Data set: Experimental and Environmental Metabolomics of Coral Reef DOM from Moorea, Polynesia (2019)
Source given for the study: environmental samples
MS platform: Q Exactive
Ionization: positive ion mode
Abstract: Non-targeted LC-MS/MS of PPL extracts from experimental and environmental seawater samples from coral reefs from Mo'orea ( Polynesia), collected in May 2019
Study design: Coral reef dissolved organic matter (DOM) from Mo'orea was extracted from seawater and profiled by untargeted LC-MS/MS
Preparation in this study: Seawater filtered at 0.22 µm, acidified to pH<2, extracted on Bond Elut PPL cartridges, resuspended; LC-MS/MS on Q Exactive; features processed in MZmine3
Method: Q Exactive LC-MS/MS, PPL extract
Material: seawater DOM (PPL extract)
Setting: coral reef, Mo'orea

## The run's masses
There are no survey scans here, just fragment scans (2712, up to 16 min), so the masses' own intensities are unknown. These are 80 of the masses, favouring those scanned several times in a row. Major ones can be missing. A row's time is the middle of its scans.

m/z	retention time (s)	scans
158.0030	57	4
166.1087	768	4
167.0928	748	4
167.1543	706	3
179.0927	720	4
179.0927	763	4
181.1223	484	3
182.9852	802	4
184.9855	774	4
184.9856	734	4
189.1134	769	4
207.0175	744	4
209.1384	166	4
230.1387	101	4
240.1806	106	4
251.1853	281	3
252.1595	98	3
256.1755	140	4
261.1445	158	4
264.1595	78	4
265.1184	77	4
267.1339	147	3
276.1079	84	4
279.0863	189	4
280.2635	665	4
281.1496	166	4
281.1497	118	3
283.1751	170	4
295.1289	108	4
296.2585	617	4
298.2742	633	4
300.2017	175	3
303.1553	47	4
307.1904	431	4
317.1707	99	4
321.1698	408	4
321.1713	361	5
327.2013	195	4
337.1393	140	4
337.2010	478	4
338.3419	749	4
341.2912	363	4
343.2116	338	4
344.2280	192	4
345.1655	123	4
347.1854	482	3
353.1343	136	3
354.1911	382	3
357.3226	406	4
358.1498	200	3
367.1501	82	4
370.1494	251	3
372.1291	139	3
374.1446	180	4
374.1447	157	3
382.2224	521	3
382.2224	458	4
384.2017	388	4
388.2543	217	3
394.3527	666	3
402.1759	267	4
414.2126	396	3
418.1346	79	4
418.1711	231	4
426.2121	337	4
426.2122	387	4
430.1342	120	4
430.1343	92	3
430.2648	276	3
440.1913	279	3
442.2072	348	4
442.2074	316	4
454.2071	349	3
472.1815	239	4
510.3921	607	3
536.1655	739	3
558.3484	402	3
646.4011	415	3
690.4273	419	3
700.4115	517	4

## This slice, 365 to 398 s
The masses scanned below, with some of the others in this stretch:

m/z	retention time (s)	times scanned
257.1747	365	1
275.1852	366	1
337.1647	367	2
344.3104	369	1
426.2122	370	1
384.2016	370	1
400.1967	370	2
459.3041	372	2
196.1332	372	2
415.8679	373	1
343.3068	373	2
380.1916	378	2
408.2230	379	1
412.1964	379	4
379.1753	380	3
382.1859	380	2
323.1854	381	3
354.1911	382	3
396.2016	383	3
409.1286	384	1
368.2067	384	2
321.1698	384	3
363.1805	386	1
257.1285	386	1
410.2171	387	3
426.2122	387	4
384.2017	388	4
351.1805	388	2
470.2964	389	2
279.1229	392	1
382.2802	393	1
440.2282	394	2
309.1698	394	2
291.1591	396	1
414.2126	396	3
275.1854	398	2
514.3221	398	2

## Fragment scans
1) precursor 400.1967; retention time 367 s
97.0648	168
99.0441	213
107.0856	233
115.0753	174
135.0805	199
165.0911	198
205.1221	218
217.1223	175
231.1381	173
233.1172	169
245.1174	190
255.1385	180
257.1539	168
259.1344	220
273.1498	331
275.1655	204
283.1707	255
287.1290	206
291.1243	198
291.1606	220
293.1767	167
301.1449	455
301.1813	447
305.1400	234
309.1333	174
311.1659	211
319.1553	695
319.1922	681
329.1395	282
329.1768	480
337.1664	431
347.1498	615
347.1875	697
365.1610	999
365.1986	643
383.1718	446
Ion C19H30NO8+, likely [M+NH4]+ of C19H26O8; structure open.

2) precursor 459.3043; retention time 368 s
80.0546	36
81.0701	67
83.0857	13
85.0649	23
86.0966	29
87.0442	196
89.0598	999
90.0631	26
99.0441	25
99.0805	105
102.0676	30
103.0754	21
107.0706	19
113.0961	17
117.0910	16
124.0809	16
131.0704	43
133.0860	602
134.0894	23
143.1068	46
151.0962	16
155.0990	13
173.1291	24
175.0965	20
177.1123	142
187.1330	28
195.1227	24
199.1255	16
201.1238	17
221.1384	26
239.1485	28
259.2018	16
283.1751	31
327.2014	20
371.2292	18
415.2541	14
By mass alone: 133.0860 C6H13O3+, 99.0805 C6H11O+, 89.0598 C4H9O2+, 87.0442 C4H7O2+, 81.0701 C6H9+.

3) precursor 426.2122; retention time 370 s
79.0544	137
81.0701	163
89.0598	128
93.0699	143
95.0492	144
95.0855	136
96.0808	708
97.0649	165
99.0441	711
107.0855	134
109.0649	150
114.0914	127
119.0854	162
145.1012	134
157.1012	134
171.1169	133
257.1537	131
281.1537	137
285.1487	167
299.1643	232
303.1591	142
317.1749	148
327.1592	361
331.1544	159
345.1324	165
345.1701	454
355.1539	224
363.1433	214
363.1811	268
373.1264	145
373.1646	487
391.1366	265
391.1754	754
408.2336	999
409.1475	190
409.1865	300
The ion is C21H32NO8+. Confidence 0.99.
Peak formulas, by exact mass: 79.0544 = C6H7+ | 81.0701 = C6H9+ | 89.0598 = C4H9O2+ | 93.0699 = C7H9+ | 95.0492 = C6H7O+ | 95.0855 = C7H11+ | 97.0649 = C6H9O+ | 99.0441 = C5H7O2+ | 107.0855 = C8H11+ | 109.0649 = C7H9O+ | 119.0854 = C9H11+ | 145.1012 = C11H13+ | 157.1012 = C12H13+ | 171.1169 = C13H15+ | 257.1537 = C17H21O2+ (loss of C4H11NO6) | 281.1537 = C19H21O2+ | 285.1487 = C18H21O3+ | 299.1643 = C19H23O3+ | 303.1591 = C18H23O4+ (loss of C3H9NO4) | 317.1749 = C19H25O4+ (loss of C2H7NO4) | 327.1592 = C20H23O4+ | 331.1544 = C19H23O5+ | 345.1701 = C20H25O5+ | 355.1539 = C21H23O5+ | 363.1433 = C19H23O7+ | 363.1811 = C20H27O6+ (loss of CH5NO2) | 373.1646 = C21H25O6+ (loss of 2 H2O + NH3) | 391.1754 = C21H27O7+ (loss of H2O + NH3) | 409.1865 = C21H29O8+ (loss of NH3)

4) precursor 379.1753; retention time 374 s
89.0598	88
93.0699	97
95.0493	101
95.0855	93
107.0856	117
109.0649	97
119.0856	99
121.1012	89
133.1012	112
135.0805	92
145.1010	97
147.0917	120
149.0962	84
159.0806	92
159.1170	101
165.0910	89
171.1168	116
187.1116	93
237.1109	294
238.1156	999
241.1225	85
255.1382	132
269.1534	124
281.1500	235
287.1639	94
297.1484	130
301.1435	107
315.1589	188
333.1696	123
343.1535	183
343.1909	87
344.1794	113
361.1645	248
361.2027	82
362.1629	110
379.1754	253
Ion C20H27O7+, likely [M+H]+ of C20H26O7; structure open.

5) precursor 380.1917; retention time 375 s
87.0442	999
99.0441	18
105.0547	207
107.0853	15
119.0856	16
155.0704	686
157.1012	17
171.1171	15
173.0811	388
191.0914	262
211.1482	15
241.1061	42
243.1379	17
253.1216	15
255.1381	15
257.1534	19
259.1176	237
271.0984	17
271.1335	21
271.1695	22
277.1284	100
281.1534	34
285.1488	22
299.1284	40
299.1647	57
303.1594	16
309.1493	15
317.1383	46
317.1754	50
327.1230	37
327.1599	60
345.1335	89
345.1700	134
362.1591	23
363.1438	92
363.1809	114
Tentatively CC(O)CC(=O)OC(C)CC(=O)OC(C)CC(=O)OC(C)CC(=O)O (C16H26O9, [M+NH4]+). Confidence 0.70.
Peak formulas, by exact mass: 87.0442 = C4H7O2+ | 105.0547 = C4H9O3+ | 155.0704 = C8H11O3+ | 173.0811 = C8H13O4+ | 191.0914 = C8H15O5+ (loss of C8H15NO4) | 259.1176 = C12H19O6+ (loss of C4H11NO3) | 277.1284 = C12H21O7+ (loss of C4H9NO2)
Candidates for C16H26O9 [M+NH4]+, with the chance of each: CC(O)CC(=O)OC(C)CC(=O)OC(C)CC(=O)OC(C)CC(=O)O: 0.70 | none of these: 0.30

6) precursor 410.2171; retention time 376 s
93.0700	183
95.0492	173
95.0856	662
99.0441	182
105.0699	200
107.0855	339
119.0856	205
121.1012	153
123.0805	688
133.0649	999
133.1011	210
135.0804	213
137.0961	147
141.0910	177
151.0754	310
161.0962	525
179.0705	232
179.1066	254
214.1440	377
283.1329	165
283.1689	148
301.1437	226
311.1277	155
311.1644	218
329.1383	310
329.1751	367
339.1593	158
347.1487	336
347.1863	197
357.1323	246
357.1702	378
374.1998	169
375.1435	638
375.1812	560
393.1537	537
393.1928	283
Tentative composition C21H32NO7+. Confidence 0.84.
Peak formulas, by exact mass: 93.0700 = C7H9+ | 95.0492 = C6H7O+ | 95.0856 = C7H11+ | 99.0441 = C5H7O2+ | 105.0699 = C8H9+ | 107.0855 = C8H11+ | 119.0856 = C9H11+ | 121.1012 = C9H13+ | 123.0805 = C8H11O+ | 133.0649 = C9H9O+ | 133.1011 = C10H13+ | 135.0804 = C9H11O+ | 137.0961 = C9H13O+ | 141.0910 = C8H13O2+ | 151.0754 = C9H11O2+ | 161.0962 = C11H13O+ | 179.0705 = C10H11O3+ | 179.1066 = C11H15O2+ | 214.1440 = C11H20NO3+ (loss of C10H12O4) | 283.1329 = C18H19O3+ | 283.1689 = C19H23O2+ | 301.1437 = C18H21O4+ | 311.1277 = C19H19O4+ | 311.1644 = C20H23O3+ | 329.1383 = C19H21O5+ | 329.1751 = C20H25O4+ | 339.1593 = C21H23O4+ | 347.1487 = C19H23O6+ | 347.1863 = C20H27O5+ (loss of CH5NO2) | 357.1702 = C21H25O5+ (loss of 2 H2O + NH3) | 375.1812 = C21H27O6+ (loss of H2O + NH3)

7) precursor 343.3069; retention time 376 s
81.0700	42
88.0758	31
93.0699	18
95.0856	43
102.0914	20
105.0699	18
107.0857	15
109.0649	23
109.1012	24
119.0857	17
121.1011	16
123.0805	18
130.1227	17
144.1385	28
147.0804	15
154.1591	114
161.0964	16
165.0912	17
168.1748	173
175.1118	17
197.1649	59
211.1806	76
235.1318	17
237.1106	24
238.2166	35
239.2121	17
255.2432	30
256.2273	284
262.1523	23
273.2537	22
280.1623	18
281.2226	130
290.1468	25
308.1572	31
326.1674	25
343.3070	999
By mass alone: 168.1748 C11H22N+, 154.1591 C10H20N+, 144.1385 C8H18NO+, 130.1227 C7H16NO+, 123.0805 C8H11O+, 121.1011 C9H13+, 119.0857 C9H11+, 109.1012 C8H13+, 109.0649 C7H9O+, 107.0857 C8H11+, 105.0699 C8H9+, 102.0914 C5H12NO+, 95.0856 C7H11+, 93.0699 C7H9+, 88.0758 C4H10NO+, 81.0700 C6H9+. Tentative formulas, best first: C18H39N4O2+ 0.18.

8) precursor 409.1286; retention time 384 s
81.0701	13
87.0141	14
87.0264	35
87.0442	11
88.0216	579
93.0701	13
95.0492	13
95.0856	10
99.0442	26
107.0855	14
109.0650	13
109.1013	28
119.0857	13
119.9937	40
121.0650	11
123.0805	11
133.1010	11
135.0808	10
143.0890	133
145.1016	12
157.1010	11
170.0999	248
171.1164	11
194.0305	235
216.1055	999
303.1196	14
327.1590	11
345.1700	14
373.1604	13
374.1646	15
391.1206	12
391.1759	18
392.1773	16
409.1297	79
Unknown.

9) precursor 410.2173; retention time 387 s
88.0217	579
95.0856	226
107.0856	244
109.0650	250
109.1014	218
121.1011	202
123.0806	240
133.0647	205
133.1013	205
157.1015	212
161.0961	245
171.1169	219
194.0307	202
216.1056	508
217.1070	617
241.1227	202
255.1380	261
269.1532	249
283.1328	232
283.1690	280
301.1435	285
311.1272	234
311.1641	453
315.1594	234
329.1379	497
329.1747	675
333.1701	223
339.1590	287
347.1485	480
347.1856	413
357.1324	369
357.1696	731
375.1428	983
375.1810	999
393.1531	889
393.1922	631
Losses from the precursor: H2O + NH3 to 375.1810. By mass alone: 171.1169 C13H15+, 157.1015 C12H13+, 133.1013 C10H13+, 123.0806 C8H11O+, 121.1011 C9H13+, 109.1014 C8H13+, 109.0650 C7H9O+, 107.0856 C8H11+, 95.0856 C7H11+.

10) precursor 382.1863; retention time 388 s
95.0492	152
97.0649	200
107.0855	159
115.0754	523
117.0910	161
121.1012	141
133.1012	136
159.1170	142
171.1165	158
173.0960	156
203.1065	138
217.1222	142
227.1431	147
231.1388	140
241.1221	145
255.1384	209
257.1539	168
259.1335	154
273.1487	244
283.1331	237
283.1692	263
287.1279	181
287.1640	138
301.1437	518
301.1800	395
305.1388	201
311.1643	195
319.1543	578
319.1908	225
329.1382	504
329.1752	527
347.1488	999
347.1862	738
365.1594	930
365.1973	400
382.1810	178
Ion C19H28NO7+, likely [M+NH4]+ of C19H24O7; structure open. Confidence 0.93.
Peak formulas, by exact mass: 95.0492 = C6H7O+ | 97.0649 = C6H9O+ | 107.0855 = C8H11+ | 115.0754 = C6H11O2+ | 117.0910 = C6H13O2+ | 121.1012 = C9H13+ | 133.1012 = C10H13+ | 159.1170 = C12H15+ | 171.1165 = C13H15+ | 173.0960 = C12H13O+ | 203.1065 = C13H15O2+ (loss of C6H13NO5) | 217.1222 = C14H17O2+ (loss of C5H11NO5) | 227.1431 = C16H19O+ (loss of C3H9NO6) | 231.1388 = C15H19O2+ (loss of C4H9NO5) | 241.1221 = C16H17O2+ | 255.1384 = C17H19O2+ | 257.1539 = C17H21O2+ (loss of C2H7NO5) | 259.1335 = C16H19O3+ (loss of C3H9NO4) | 273.1487 = C17H21O3+ (loss of C2H7NO4) | 283.1331 = C18H19O3+ | 287.1279 = C17H19O4+ | 287.1640 = C18H23O3+ (loss of CH5NO4) | 301.1437 = C18H21O4+ | 305.1388 = C17H21O5+ (loss of C2H7NO2) | 319.1543 = C18H23O5+ (loss of CH5NO2) | 329.1382 = C19H21O5+ (loss of 2 H2O + NH3) | 347.1488 = C19H23O6+ (loss of H2O + NH3) | 365.1594 = C19H25O7+ (loss of NH3)

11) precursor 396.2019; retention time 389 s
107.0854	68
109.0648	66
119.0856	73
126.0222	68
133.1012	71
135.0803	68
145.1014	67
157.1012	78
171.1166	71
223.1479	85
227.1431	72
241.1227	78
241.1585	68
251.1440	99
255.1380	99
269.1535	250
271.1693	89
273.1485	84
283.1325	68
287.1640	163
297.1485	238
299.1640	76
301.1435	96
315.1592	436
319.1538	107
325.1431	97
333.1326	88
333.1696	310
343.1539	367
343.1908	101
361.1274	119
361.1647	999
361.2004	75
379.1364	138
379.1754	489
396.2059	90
Ion C20H30NO7+, likely [M+NH4]+ of C20H26O7; structure open. Confidence 0.97.
Peak formulas, by exact mass: 107.0854 = C8H11+ | 109.0648 = C7H9O+ | 119.0856 = C9H11+ | 133.1012 = C10H13+ | 135.0803 = C9H11O+ | 145.1014 = C11H13+ | 157.1012 = C12H13+ | 171.1166 = C13H15+ | 223.1479 = C17H19+ | 227.1431 = C16H19O+ (loss of C4H11NO6) | 241.1585 = C17H21O+ (loss of C3H9NO6) | 251.1440 = C18H19O+ | 255.1380 = C17H19O2+ | 269.1535 = C18H21O2+ | 271.1693 = C18H23O2+ (loss of C2H7NO5) | 273.1485 = C17H21O3+ (loss of C3H9NO4) | 283.1325 = C18H19O3+ | 287.1640 = C18H23O3+ (loss of C2H7NO4) | 297.1485 = C19H21O3+ | 299.1640 = C19H23O3+ | 301.1435 = C18H21O4+ | 315.1592 = C19H23O4+ | 319.1538 = C18H23O5+ (loss of C2H7NO2) | 325.1431 = C20H21O4+ | 333.1326 = C18H21O6+ | 333.1696 = C19H25O5+ (loss of CH5NO2) | 343.1539 = C20H23O5+ (loss of 2 H2O + NH3) | 361.1647 = C20H25O6+ (loss of H2O + NH3) | 379.1754 = C20H27O7+ (loss of NH3) | 396.2059 = precursor

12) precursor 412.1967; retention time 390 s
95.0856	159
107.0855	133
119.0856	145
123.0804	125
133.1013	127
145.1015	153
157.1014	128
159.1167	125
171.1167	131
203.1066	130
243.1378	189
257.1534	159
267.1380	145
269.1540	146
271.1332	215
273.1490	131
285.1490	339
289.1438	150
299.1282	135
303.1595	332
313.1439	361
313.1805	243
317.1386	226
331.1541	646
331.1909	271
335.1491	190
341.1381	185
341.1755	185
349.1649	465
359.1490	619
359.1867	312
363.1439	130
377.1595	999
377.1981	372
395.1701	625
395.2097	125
Ion C20H30NO8+, likely [M+NH4]+ of C20H26O8; structure open. Confidence 0.97.
Peak formulas, by exact mass: 95.0856 = C7H11+ | 107.0855 = C8H11+ | 119.0856 = C9H11+ | 123.0804 = C8H11O+ | 133.1013 = C10H13+ | 145.1015 = C11H13+ | 157.1014 = C12H13+ | 159.1167 = C12H15+ | 171.1167 = C13H15+ | 203.1066 = C13H15O2+ | 243.1378 = C16H19O2+ (loss of C4H11NO6) | 257.1534 = C17H21O2+ (loss of C3H9NO6) | 267.1380 = C18H19O2+ | 269.1540 = C18H21O2+ | 271.1332 = C17H19O3+ | 273.1490 = C17H21O3+ (loss of C3H9NO5) | 285.1490 = C18H21O3+ | 289.1438 = C17H21O4+ (loss of C3H9NO4) | 299.1282 = C18H19O4+ | 303.1595 = C18H23O4+ (loss of C2H7NO4) | 313.1439 = C19H21O4+ | 317.1386 = C18H21O5+ | 331.1541 = C19H23O5+ | 335.1491 = C18H23O6+ (loss of C2H7NO2) | 341.1381 = C20H21O5+ | 349.1649 = C19H25O6+ (loss of CH5NO2) | 359.1490 = C20H23O6+ (loss of 2 H2O + NH3) | 363.1439 = C19H23O7+ | 377.1595 = C20H25O7+ (loss of H2O + NH3) | 395.1701 = C20H27O8+ (loss of NH3)

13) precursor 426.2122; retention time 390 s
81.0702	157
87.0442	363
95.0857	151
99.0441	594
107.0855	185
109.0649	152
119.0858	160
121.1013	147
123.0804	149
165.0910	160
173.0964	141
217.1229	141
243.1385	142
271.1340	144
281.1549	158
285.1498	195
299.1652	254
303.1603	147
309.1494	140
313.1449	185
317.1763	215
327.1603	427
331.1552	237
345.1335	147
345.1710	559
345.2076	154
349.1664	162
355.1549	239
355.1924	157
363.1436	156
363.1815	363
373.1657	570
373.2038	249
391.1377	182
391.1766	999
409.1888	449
Ion C21H32NO8+, likely [M+NH4]+ of C21H28O8; structure open. Confidence 0.96.
Peak formulas, by exact mass: 81.0702 = C6H9+ | 87.0442 = C4H7O2+ | 95.0857 = C7H11+ | 99.0441 = C5H7O2+ | 107.0855 = C8H11+ | 109.0649 = C7H9O+ | 119.0858 = C9H11+ | 121.1013 = C9H13+ | 123.0804 = C8H11O+ | 165.0910 = C10H13O2+ | 173.0964 = C12H13O+ | 217.1229 = C14H17O2+ | 243.1385 = C16H19O2+ (loss of C5H13NO6) | 299.1652 = C19H23O3+ | 303.1603 = C18H23O4+ (loss of C3H9NO4) | 309.1494 = C20H21O3+ | 331.1552 = C19H23O5+ | 345.1335 = C19H21O6+ | 355.1549 = C21H23O5+ | 363.1436 = C19H23O7+ | 363.1815 = C20H27O6+ (loss of CH5NO2) | 373.1657 = C21H25O6+ (loss of 2 H2O + NH3) | 391.1766 = C21H27O7+ (loss of H2O + NH3)

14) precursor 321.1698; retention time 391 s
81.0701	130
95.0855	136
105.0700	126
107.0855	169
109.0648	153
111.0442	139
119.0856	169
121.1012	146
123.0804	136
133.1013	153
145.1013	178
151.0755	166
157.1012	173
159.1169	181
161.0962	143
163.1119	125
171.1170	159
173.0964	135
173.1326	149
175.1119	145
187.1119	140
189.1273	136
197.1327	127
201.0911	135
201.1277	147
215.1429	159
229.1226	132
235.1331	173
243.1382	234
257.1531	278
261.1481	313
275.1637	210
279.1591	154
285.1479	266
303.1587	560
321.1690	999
The ion is C18H25O5+. Confidence 1.00.
Peak formulas, by exact mass: 81.0701 = C6H9+ | 95.0855 = C7H11+ | 105.0700 = C8H9+ | 107.0855 = C8H11+ | 109.0648 = C7H9O+ | 111.0442 = C6H7O2+ | 119.0856 = C9H11+ | 121.1012 = C9H13+ | 123.0804 = C8H11O+ (loss of C10H14O4) | 133.1013 = C10H13+ (loss of C8H12O5) | 145.1013 = C11H13+ (loss of C7H12O5) | 151.0755 = C9H11O2+ (loss of C9H14O3) | 157.1012 = C12H13+ (loss of C6H12O5) | 159.1169 = C12H15+ (loss of C6H10O5) | 161.0962 = C11H13O+ (loss of C7H12O4) | 163.1119 = C11H15O+ (loss of C7H10O4) | 171.1170 = C13H15+ (loss of C5H10O5) | 173.0964 = C12H13O+ (loss of C6H12O4) | 173.1326 = C13H17+ (loss of C5H8O5) | 175.1119 = C12H15O+ (loss of C6H10O4) | 187.1119 = C13H15O+ (loss of C5H10O4) | 189.1273 = C13H17O+ (loss of C5H8O4) | 197.1327 = C15H17+ (loss of C3H8O5) | 201.0911 = C13H13O2+ (loss of C5H12O3) | 201.1277 = C14H17O+ (loss of C4H8O4) | 215.1429 = C15H19O+ (loss of C3H6O4) | 229.1226 = C15H17O2+ (loss of C3H8O3) | 235.1331 = C14H19O3+ (loss of C4H6O2) | 243.1382 = C16H19O2+ (loss of C2H6O3) | 257.1531 = C17H21O2+ (loss of CH2O2 + H2O) | 261.1481 = C16H21O3+ (loss of C2H4O2) | 275.1637 = C17H23O3+ (loss of CH2O2) | 279.1591 = C16H23O4+ (loss of C2H2O) | 285.1479 = C18H21O3+ (loss of 2 H2O) | 303.1587 = C18H23O4+ (loss of H2O) | 321.1690 = precursor

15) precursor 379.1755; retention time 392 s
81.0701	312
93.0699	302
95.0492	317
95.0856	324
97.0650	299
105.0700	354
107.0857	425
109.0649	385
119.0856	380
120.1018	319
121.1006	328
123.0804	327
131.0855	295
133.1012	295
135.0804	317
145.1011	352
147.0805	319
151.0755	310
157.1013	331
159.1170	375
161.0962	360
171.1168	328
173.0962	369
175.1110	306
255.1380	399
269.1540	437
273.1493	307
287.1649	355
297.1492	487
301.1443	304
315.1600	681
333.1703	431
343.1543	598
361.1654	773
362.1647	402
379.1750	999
Ion C20H27O7+, likely [M+H]+ of C20H26O7; structure open. Confidence 0.94.
Peak formulas, by exact mass: 81.0701 = C6H9+ | 93.0699 = C7H9+ | 95.0492 = C6H7O+ | 95.0856 = C7H11+ | 97.0650 = C6H9O+ | 105.0700 = C8H9+ | 107.0857 = C8H11+ | 109.0649 = C7H9O+ | 119.0856 = C9H11+ | 121.1006 = C9H13+ | 123.0804 = C8H11O+ | 131.0855 = C10H11+ | 133.1012 = C10H13+ | 135.0804 = C9H11O+ | 145.1011 = C11H13+ | 147.0805 = C10H11O+ | 151.0755 = C9H11O2+ | 157.1013 = C12H13+ | 159.1170 = C12H15+ | 161.0962 = C11H13O+ | 171.1168 = C13H15+ | 173.0962 = C12H13O+ | 175.1110 = C12H15O+ | 255.1380 = C17H19O2+ (loss of C3H8O5) | 269.1540 = C18H21O2+ (loss of C2H6O5) | 273.1493 = C17H21O3+ (loss of C3H6O4) | 287.1649 = C18H23O3+ (loss of C2H4O4) | 297.1492 = C19H21O3+ | 301.1443 = C18H21O4+ (loss of C2H6O3) | 315.1600 = C19H23O4+ (loss of CH2O2 + H2O) | 333.1703 = C19H25O5+ (loss of CH2O2) | 343.1543 = C20H23O5+ (loss of 2 H2O) | 361.1654 = C20H25O6+ (loss of H2O) | 379.1750 = precursor

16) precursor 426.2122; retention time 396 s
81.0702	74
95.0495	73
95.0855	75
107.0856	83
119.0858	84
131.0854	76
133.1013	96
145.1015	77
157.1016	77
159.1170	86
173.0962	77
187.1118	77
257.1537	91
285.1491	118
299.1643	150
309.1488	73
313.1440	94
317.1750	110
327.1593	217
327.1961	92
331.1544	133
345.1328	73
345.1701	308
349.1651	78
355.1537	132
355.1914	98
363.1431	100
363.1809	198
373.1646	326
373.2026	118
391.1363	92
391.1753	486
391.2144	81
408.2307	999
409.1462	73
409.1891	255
Ion C21H32NO8+, likely [M+NH4]+ of C21H28O8; structure open. Confidence 0.96.
Peak formulas, by exact mass: 81.0702 = C6H9+ | 95.0495 = C6H7O+ | 95.0855 = C7H11+ | 107.0856 = C8H11+ | 119.0858 = C9H11+ | 131.0854 = C10H11+ | 133.1013 = C10H13+ | 145.1015 = C11H13+ | 157.1016 = C12H13+ | 159.1170 = C12H15+ | 173.0962 = C12H13O+ | 187.1118 = C13H15O+ | 257.1537 = C17H21O2+ (loss of C4H11NO6) | 285.1491 = C18H21O3+ | 299.1643 = C19H23O3+ | 309.1488 = C20H21O3+ | 313.1440 = C19H21O4+ | 317.1750 = C19H25O4+ (loss of C2H7NO4) | 327.1593 = C20H23O4+ | 331.1544 = C19H23O5+ | 345.1328 = C19H21O6+ | 345.1701 = C20H25O5+ | 349.1651 = C19H25O6+ (loss of C2H7NO2) | 355.1537 = C21H23O5+ | 363.1431 = C19H23O7+ | 363.1809 = C20H27O6+ (loss of CH5NO2) | 373.1646 = C21H25O6+ (loss of 2 H2O + NH3) | 391.1753 = C21H27O7+ (loss of H2O + NH3)

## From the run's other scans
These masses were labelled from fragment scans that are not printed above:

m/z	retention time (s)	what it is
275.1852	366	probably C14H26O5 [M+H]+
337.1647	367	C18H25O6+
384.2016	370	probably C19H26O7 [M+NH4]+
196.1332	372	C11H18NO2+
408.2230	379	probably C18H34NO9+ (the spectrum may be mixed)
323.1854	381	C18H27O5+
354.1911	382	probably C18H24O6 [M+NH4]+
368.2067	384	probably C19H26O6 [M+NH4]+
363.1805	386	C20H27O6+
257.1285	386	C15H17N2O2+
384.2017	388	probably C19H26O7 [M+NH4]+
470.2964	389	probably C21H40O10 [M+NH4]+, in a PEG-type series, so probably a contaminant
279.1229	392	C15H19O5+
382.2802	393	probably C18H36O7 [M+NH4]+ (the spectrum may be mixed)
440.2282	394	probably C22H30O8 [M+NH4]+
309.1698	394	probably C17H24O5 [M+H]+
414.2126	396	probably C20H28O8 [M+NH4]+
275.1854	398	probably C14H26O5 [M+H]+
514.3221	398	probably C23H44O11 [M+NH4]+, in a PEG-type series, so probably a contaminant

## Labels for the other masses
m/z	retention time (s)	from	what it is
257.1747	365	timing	probably [M+H-H2O]+ of the molecule that gives 275.1852 (C14H26O5)
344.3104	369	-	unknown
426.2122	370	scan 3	C21H32NO8+
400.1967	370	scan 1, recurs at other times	probably C19H26O8 [M+NH4]+ (perhaps background, or a peak's tail)
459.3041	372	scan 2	unknown
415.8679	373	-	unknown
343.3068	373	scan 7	unknown
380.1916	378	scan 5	tentatively CC(O)CC(=O)OC(C)CC(=O)OC(C)CC(=O)OC(C)CC(=O)O, C16H26O9 [M+NH4]+
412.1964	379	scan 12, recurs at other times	probably C20H26O8 [M+NH4]+ (perhaps background, or a peak's tail)
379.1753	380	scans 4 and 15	probably C20H26O7 [M+H]+
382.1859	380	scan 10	probably C19H24O7 [M+NH4]+
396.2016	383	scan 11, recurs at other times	probably C20H26O7 [M+NH4]+ (perhaps background, or a peak's tail)
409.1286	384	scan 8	unknown
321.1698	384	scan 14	C18H25O5+
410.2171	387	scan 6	tentatively C21H32NO7+
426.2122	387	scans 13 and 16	probably C21H28O8 [M+NH4]+
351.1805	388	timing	probably [M+H]+ of the molecule that gives 368.2067 (C19H26O6)
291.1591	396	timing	probably [M+H-H2O]+ of the molecule that gives 309.1698 (C17H24O5)

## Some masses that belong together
- At 366 s, 2 masses probably come from one molecule, C14H26O5: 275.1852 [M+H]+ and 257.1747 [M+H-H2O]+.
- At 384 s, 2 masses probably come from one molecule, C19H26O6: 368.2067 [M+NH4]+ and 351.1805 [M+H]+.
- At 394 s, 2 masses probably come from one molecule, C17H24O5: 309.1698 [M+H]+ and 291.1591 [M+H-H2O]+.